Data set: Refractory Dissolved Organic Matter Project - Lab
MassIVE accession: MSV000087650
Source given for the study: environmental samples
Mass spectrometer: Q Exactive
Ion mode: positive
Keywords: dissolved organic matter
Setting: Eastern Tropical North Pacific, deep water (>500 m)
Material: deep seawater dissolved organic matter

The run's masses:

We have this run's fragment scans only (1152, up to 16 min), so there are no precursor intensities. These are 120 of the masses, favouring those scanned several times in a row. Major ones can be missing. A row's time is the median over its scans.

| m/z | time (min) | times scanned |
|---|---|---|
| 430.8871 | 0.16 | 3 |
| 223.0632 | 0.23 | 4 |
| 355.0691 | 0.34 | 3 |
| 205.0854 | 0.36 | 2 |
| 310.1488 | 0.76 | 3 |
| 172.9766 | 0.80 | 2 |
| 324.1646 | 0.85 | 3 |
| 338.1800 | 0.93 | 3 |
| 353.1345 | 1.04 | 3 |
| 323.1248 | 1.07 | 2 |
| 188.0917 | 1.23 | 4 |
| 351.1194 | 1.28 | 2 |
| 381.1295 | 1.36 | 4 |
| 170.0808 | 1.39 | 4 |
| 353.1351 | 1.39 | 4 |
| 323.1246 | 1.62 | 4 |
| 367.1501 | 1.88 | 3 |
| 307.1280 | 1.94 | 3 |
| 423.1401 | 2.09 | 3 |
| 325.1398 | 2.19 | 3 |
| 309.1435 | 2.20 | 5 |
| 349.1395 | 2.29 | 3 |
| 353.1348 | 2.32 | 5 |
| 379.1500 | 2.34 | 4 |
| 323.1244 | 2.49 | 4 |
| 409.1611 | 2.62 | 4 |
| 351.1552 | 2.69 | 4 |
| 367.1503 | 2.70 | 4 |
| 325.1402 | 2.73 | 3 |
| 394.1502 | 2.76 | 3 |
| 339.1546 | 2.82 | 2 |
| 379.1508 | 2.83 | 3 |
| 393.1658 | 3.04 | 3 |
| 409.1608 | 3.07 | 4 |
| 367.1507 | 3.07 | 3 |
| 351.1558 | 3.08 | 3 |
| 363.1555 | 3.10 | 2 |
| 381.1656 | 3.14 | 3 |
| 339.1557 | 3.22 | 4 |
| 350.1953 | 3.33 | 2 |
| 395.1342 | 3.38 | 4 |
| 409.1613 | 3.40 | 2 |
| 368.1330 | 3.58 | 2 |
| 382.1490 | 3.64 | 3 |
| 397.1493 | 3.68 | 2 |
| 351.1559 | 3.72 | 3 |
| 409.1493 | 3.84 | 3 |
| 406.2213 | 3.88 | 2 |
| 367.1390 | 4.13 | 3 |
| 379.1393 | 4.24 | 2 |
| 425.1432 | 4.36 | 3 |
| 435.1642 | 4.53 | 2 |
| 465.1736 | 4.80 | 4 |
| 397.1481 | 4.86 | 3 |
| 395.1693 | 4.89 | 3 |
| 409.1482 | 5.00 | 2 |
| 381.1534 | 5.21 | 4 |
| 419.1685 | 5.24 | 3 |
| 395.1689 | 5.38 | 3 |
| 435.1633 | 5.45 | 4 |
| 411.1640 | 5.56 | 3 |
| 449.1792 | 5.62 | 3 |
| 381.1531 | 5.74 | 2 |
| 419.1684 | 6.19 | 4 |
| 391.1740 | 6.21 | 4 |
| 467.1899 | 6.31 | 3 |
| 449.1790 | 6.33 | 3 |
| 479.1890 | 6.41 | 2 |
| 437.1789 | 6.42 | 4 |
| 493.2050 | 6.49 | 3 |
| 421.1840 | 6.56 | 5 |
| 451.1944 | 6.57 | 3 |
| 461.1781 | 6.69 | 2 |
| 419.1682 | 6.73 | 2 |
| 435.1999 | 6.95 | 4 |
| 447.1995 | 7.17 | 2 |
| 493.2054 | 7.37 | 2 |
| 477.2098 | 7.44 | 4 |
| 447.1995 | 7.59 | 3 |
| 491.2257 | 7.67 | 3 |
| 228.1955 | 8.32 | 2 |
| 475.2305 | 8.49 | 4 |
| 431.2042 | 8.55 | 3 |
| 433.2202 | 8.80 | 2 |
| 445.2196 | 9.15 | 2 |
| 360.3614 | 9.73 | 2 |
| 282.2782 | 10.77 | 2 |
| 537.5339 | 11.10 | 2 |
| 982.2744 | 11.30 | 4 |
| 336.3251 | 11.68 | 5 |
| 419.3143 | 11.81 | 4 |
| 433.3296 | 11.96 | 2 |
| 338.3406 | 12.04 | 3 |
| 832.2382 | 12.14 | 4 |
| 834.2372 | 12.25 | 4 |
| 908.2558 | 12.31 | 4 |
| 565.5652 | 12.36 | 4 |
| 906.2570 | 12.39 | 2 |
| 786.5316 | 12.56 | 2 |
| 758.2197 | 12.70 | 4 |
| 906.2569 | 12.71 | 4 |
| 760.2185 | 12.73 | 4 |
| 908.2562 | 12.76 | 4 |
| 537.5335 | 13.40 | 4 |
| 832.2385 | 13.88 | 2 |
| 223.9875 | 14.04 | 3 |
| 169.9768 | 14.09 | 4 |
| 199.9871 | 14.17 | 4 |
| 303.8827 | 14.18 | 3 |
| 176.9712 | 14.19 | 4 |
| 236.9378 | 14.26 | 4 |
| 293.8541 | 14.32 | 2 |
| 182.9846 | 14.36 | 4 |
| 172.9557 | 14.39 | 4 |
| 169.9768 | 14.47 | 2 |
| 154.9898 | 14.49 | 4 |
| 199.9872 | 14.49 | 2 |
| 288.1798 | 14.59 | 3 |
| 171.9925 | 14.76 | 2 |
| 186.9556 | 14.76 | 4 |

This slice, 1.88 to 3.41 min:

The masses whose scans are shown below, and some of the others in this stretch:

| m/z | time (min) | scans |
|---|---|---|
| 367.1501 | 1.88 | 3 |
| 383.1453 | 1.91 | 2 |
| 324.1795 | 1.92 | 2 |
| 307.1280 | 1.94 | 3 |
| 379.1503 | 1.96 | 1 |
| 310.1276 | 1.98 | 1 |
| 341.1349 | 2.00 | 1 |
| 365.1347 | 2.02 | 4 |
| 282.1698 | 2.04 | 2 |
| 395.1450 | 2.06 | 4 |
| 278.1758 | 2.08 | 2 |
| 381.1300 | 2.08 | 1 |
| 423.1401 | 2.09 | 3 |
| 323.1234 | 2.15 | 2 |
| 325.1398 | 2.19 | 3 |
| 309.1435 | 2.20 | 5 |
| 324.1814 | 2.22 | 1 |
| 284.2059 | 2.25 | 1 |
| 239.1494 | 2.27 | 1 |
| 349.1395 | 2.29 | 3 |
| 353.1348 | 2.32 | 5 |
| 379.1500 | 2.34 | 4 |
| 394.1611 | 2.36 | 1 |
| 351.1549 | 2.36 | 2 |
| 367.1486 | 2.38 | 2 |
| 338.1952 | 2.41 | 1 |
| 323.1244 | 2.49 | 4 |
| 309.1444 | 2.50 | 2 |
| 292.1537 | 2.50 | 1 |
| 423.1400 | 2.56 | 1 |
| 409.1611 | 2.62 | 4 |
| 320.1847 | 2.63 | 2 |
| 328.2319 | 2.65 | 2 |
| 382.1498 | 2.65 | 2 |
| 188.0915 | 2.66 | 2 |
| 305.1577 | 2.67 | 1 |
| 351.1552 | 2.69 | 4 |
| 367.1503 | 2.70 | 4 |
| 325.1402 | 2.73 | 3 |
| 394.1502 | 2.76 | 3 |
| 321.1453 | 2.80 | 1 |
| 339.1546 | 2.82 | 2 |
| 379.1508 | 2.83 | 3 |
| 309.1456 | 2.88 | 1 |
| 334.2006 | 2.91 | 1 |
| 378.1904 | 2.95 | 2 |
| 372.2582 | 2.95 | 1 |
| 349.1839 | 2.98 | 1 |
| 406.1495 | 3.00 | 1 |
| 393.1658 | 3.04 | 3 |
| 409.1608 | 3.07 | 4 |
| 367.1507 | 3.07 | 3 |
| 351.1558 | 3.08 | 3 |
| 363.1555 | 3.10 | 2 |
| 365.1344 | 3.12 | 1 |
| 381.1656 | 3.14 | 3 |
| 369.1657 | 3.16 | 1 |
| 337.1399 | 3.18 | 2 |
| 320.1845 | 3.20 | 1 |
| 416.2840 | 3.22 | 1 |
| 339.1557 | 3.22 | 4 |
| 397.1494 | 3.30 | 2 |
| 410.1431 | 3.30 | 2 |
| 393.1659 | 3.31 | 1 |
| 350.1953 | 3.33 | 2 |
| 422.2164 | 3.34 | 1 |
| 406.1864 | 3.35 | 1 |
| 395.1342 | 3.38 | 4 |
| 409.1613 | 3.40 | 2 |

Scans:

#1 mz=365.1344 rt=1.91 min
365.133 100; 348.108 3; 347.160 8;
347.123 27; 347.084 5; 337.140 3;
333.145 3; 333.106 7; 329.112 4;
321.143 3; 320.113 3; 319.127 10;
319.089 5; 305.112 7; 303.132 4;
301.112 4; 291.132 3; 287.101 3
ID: Precursor loses H2O to 347.123, CH4O to 333.106, CH2O2 to 319.127, C2H4O2 to 305.112. Ranked ion formulas (unconfirmed): C17H21N2O7+ 0.78; C15H23ClN4NaO3+ 0.11; C18H25N2O2S2+ 0.10. If right, neutral C17H20N2O7, [M+H]+. If C17H21N2O7+: fragment formulas: 347.123 C17H19N2O6+, 333.106 C16H17N2O6+, 329.112 C17H17N2O5+, 321.143 C16H21N2O5+, 319.127 C16H19N2O5+, 305.112 C15H17N2O5+, 303.132 C16H19N2O4+, 291.132 C15H19N2O4+, 287.101 C15H15N2O4+. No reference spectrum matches.

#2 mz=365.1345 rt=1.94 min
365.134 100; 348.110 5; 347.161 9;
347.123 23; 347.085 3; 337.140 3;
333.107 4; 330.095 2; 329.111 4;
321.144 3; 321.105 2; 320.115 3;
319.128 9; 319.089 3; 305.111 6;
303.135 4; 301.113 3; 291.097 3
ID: Precursor loses H2O to 347.123, CH4O to 333.107, CO2 to 321.144, CH2O2 to 319.128. Formula: undetermined. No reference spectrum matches.

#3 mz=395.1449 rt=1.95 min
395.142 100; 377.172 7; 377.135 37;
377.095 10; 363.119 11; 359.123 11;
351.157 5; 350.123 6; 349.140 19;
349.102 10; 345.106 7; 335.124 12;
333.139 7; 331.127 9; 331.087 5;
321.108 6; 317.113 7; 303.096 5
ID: Precursor loses 2 H2O to 359.123, CH2O2 to 349.140, C2H6O to 349.102, C2H4O2 to 335.124. Ranked ion formulas (unconfirmed): C19H27N2O3S2+ 0.66. If right, neutral C19H26N2O3S2, [M+H]+. If C19H27N2O3S2+: assigned product ions: 377.135 C19H25N2O2S2+, 363.119 C18H23N2O2S2+, 359.123 C19H23N2OS2+, 350.123 C18H24NO2S2+, 349.140 C18H25N2OS2+, 349.102 C17H21N2O2S2+, 345.106 C18H21N2OS2+, 335.124 C17H23N2OS2+, 331.127 C18H23N2S2+, 321.108 C16H21N2OS2+, 317.113 C17H21N2S2+. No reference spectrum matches.

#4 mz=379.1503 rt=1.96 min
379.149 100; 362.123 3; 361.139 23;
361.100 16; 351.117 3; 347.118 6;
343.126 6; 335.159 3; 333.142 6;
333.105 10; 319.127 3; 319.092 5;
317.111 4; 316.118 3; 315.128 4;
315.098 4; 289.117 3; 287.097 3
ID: Precursor loses NH3 to 362.123, H2O to 361.139, CO2 to 335.159. Formula: undetermined. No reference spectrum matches.

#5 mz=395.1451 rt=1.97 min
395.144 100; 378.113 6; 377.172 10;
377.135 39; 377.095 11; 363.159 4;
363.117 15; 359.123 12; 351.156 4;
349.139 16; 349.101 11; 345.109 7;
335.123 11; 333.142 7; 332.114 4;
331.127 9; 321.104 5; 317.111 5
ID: Precursor loses H2O to 377.135, CH4O to 363.117, 2 H2O to 359.123, CH2O2 to 349.139. Ranked ion formulas (unconfirmed): C19H27N2O3S2+ 0.31. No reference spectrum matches.

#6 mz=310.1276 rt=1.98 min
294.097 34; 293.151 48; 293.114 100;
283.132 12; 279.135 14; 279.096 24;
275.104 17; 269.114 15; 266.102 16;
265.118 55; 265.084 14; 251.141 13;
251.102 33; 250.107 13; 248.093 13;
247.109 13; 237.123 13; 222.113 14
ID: Best ion formula, uncertain: C15H20NO6+. This scan alone may not settle the call. Much of the strong signal is not assigned to this ion.

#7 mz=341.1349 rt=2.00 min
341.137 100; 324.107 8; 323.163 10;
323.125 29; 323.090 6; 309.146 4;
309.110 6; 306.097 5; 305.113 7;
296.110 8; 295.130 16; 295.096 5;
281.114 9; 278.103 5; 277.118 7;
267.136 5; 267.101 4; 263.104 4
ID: Precursor loses NH3 to 324.107, 2 H2O to 305.113, C2H4O2 to 281.114, CH2O2 + H2O to 277.118. Formula: undetermined. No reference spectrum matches.

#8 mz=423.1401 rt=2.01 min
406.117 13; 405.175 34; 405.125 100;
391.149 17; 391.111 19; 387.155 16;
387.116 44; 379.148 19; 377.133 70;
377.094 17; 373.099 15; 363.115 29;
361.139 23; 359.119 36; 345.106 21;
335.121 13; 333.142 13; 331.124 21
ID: Precursor loses CH2O2 to 377.133. Formula: undetermined. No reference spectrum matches.

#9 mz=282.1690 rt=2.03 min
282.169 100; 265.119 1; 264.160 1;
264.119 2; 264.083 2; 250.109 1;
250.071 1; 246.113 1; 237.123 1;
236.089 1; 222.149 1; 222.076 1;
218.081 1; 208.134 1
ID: Best ion formula, uncertain: C15H24NO4+. This scan alone may not settle the call.

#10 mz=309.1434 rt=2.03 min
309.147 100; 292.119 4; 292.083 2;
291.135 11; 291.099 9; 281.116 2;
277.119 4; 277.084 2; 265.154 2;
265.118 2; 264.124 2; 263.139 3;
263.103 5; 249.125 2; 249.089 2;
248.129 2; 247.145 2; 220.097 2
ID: Precursor loses CO2 to 265.154. Formula: undetermined. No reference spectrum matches.

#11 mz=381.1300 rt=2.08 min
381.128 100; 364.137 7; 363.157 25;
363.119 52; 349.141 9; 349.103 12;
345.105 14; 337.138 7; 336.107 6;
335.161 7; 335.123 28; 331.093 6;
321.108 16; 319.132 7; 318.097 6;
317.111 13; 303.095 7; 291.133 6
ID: Reads as metal adduct ion.

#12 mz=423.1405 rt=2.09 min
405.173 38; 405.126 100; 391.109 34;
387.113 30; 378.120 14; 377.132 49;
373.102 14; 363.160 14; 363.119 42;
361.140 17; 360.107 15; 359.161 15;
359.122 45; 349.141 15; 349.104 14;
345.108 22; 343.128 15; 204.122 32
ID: Best ion formula, uncertain: C22H24NaO7+.

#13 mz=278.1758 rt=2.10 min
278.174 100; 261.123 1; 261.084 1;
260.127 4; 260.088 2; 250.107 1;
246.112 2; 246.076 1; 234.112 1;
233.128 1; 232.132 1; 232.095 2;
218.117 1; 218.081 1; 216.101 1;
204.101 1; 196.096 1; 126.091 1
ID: Best ion formula, uncertain: C16H24NO3+. This scan alone may not settle the call.

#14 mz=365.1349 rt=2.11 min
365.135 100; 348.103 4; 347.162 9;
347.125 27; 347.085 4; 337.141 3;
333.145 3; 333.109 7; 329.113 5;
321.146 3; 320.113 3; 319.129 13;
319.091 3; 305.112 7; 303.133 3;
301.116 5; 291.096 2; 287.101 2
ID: Best ion formula, uncertain: C20H22NaO5+. May be an in-source fragment.
Fragment ions:
m/z 365.135 C20H22NaO5+ (precursor)
m/z 347.125 C20H20NaO4+ loss of H2O
m/z 337.141 C19H22NaO4+ loss of CO
m/z 333.109 C19H18NaO4+ loss of CH4O
m/z 319.129 C19H20NaO3+ loss of CH2O2
m/z 303.133 C19H20NaO2+ loss of CH2O3

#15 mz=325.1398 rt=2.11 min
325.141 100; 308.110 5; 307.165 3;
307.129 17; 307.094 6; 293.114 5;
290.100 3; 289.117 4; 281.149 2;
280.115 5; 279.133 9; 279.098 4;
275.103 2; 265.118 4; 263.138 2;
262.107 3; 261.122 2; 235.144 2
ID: Precursor loses H2O to 307.129, CH4O to 293.114, CH2O2 to 279.133, C2H4O2 to 265.118. Formula: undetermined. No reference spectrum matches.

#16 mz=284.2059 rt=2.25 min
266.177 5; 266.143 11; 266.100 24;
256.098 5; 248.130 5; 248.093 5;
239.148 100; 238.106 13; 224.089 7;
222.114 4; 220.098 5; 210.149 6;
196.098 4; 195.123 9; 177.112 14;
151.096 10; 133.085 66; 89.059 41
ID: Likely formula C12H26O6 ([M+NH4]+, ion C12H30NO6+).
Possible structures for C12H26O6 [M+NH4]+ (probability):
3,6,9,12,15-Pentaoxaheptadecan-1-ol, CCOCCOCCOCCOCCOCCO, p=0.41
none of these, p=0.59
Fragment ions:
m/z 239.148 C10H23O6+ loss of C2H7N
m/z 195.123 C8H19O5+ loss of C4H11NO
m/z 151.096 C6H15O4+ loss of C6H15NO2
m/z 133.085 C6H13O3+
m/z 89.059 C4H9O2+

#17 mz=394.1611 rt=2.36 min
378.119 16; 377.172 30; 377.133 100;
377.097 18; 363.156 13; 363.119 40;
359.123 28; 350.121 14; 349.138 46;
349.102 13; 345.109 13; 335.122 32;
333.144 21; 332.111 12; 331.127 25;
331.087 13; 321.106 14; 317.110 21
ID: Precursor loses NH3 to 377.133, CH5N to 363.119, H2O + NH3 to 359.123, CH3NO to 349.138. Ranked ion formulas (unconfirmed): C19H28N3O2S2+ 0.56. If right, neutral C19H27N3O2S2, [M+H]+. If C19H28N3O2S2+: assigned product ions: 377.133 C19H25N2O2S2+, 363.119 C18H23N2O2S2+, 359.123 C19H23N2OS2+, 349.138 C18H25N2OS2+, 349.102 C17H21N2O2S2+, 345.109 C18H21N2OS2+, 335.122 C17H23N2OS2+, 333.144 C18H25N2S2+, 331.127 C18H23N2S2+. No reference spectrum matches.

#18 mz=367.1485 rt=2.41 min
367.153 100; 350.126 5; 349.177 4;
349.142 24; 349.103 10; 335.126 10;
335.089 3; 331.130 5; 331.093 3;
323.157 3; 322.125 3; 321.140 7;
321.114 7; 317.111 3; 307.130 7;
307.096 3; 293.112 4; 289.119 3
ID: Precursor loses CO2 to 323.157. Formula: undetermined. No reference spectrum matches.

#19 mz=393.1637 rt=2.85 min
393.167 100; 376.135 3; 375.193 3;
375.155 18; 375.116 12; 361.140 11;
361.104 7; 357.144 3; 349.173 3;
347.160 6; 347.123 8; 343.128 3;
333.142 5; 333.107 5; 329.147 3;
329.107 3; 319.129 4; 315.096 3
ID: Precursor loses CO2 to 349.173, C2H4O2 to 333.142, CH2O2 + H2O to 329.147. Formula: undetermined. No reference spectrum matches.

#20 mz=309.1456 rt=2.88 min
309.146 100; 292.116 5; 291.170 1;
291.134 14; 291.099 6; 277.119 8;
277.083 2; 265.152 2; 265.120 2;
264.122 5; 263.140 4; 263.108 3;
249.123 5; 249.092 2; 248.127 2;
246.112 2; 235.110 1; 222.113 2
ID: Precursor loses H2O to 291.134, CH4O to 277.119, CH2O2 to 263.140, C2H4O2 to 249.123. Formula: undetermined. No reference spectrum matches.

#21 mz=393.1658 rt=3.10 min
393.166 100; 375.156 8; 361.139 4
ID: Best ion formula, uncertain: C22H26NaO5+.
Fragment ions:
m/z 393.166 C22H26NaO5+ (precursor)
m/z 375.156 C22H24NaO4+ loss of H2O
m/z 361.139 C21H22NaO4+ loss of CH4O

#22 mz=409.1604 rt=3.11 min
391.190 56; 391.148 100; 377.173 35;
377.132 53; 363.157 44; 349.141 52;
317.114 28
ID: Best ion formula, uncertain: C22H26NaO6+. This scan alone may not settle the call.

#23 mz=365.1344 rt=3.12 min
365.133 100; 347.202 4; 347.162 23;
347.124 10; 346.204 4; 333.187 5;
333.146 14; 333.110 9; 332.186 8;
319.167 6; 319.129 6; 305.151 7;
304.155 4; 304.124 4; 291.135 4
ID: Best ion formula, uncertain: C17H21N2O7+. This scan alone may not settle the call.

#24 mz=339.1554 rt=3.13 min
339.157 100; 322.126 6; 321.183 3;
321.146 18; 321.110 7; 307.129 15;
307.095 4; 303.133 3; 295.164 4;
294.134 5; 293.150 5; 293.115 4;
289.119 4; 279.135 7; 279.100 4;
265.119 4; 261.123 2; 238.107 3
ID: Precursor loses CH4O to 307.129, CH3NO to 294.134, CH2O2 to 293.150, C2H4O2 to 279.135. Formula: undetermined. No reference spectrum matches.

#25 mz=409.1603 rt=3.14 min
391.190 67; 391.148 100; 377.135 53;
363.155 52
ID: Best ion formula, uncertain: C22H26NaO6+. This scan alone may not settle the call.
Fragment ions:
m/z 391.148 C22H24NaO5+ loss of H2O
m/z 377.135 C21H22NaO5+ loss of CH4O
m/z 363.155 C21H24NaO4+ loss of CH2O2

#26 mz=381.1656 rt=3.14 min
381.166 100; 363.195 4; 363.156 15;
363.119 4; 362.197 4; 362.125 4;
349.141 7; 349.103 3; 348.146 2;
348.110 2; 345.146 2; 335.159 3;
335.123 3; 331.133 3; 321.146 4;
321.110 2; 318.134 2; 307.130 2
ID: Best ion formula, uncertain: C19H21N6O3+. This scan alone may not settle the call.

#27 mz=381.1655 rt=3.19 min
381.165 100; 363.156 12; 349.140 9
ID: Best ion formula, uncertain: C19H21N6O3+. This scan alone may not settle the call.
Fragment ions:
m/z 381.165 C19H21N6O3+ (precursor)
m/z 363.156 C19H19N6O2+ loss of H2O
m/z 349.140 C18H17N6O2+ loss of CH4O

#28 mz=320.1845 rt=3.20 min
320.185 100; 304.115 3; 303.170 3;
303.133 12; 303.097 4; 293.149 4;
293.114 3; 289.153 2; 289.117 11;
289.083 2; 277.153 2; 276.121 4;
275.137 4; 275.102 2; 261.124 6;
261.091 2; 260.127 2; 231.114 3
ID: Probably not a sample metabolite as such: calcium adduct ion, CaC12H30N3O4+.

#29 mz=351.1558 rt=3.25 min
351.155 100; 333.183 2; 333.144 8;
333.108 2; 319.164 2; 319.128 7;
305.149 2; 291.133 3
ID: Reads as metal adduct ion.

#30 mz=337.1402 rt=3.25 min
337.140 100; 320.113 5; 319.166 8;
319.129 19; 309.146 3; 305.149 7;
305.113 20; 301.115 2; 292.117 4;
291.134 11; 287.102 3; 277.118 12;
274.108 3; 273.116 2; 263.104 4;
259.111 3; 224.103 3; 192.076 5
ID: Best ion formula, uncertain: C16H21N2O6+.
Fragment ions:
m/z 337.140 C16H21N2O6+ (precursor)
m/z 320.113 C16H18NO6+ loss of NH3
m/z 319.129 C16H19N2O5+ loss of H2O
m/z 305.113 C15H17N2O5+ loss of CH4O
m/z 292.117 C15H18NO5+ loss of CH3NO
m/z 291.134 C15H19N2O4+ loss of CH2O2
m/z 287.102 C15H15N2O4+
m/z 277.118 C14H17N2O4+ loss of C2H4O2
m/z 224.103 C12H16O4+•
m/z 192.076 C11H12O3+•

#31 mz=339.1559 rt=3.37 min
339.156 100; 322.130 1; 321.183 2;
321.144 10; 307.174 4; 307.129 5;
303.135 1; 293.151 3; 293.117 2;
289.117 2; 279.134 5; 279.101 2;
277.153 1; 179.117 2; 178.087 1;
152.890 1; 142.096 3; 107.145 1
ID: Best ion formula, uncertain: C17H19N6O2+.
Fragment ions:
m/z 339.156 C17H19N6O2+ (precursor)
m/z 321.144 C17H17N6O+ loss of H2O
m/z 307.129 C16H15N6O+ loss of CH4O
m/z 303.135 C17H15N6+ loss of 2 H2O
m/z 279.134 C15H15N6+ loss of C2H4O2
m/z 179.117 C10H15N2O+ loss of C7H4N4O
m/z 142.096 C6H12N3O+ loss of C11H7N3O

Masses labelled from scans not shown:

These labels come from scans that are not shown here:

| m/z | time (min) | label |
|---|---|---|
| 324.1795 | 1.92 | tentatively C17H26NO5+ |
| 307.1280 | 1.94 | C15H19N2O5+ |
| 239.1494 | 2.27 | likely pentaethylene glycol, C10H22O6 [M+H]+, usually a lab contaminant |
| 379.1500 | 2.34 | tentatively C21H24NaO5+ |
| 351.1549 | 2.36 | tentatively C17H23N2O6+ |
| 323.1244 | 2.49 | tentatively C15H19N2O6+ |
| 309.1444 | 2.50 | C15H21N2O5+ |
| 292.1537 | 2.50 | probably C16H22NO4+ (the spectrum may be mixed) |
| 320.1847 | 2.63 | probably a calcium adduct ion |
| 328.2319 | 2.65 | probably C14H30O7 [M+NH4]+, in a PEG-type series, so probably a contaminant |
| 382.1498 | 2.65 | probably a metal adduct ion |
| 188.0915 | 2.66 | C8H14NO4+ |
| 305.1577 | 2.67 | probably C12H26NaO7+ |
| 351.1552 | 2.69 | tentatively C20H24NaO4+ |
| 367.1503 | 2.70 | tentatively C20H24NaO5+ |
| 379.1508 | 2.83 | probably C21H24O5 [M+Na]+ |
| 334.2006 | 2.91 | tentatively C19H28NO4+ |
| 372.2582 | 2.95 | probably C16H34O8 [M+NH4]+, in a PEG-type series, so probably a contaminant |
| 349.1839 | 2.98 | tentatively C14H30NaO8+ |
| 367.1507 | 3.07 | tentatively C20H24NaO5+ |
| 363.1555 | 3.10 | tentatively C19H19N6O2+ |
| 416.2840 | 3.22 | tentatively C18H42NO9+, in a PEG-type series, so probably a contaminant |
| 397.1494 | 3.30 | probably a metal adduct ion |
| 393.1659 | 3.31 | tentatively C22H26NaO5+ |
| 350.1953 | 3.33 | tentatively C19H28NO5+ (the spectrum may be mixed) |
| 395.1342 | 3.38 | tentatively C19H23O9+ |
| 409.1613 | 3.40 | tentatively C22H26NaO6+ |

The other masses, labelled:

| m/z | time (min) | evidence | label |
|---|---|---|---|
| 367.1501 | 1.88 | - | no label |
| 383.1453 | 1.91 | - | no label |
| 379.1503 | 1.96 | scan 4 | no label |
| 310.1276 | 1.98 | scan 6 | tentatively C15H20NO6+ (the spectrum may be mixed) |
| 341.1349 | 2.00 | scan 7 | no label |
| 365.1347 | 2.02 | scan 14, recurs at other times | tentatively C20H22NaO5+ (perhaps background, or a peak's tail) |
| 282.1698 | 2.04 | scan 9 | tentatively C15H24NO4+ |
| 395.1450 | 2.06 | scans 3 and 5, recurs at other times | no label (perhaps background, or a peak's tail) |
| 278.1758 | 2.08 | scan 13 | tentatively C16H24NO3+ |
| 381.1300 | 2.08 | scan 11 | probably a metal adduct ion |
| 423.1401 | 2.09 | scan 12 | tentatively C22H24NaO7+ |
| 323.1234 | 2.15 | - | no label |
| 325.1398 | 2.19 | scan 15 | no label |
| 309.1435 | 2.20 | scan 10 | no label |
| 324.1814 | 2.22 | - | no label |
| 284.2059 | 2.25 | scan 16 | probably C12H26O6 [M+NH4]+, in a PEG-type series, so probably a contaminant |
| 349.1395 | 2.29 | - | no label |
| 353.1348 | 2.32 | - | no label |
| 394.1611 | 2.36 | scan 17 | no label |
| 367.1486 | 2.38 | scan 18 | no label |
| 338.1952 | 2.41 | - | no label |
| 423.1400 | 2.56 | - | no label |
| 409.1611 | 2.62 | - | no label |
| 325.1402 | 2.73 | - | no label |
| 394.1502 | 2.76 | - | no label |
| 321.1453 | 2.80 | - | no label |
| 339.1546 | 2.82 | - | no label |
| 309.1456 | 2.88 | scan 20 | no label |
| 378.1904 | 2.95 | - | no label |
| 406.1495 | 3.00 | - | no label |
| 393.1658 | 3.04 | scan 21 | tentatively C22H26NaO5+ |
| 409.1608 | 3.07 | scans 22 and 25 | tentatively C22H26NaO6+ |
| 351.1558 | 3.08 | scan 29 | probably a metal adduct ion |
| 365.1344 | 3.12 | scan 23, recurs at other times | tentatively C17H21N2O7+ (perhaps background, or a peak's tail) |
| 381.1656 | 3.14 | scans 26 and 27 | tentatively C19H21N6O3+ |
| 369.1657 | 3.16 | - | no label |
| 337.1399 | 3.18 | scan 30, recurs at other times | tentatively C16H21N2O6+ (perhaps background, or a peak's tail) |
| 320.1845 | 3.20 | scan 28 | probably a calcium adduct ion |
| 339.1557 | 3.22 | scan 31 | tentatively C17H19N6O2+ |
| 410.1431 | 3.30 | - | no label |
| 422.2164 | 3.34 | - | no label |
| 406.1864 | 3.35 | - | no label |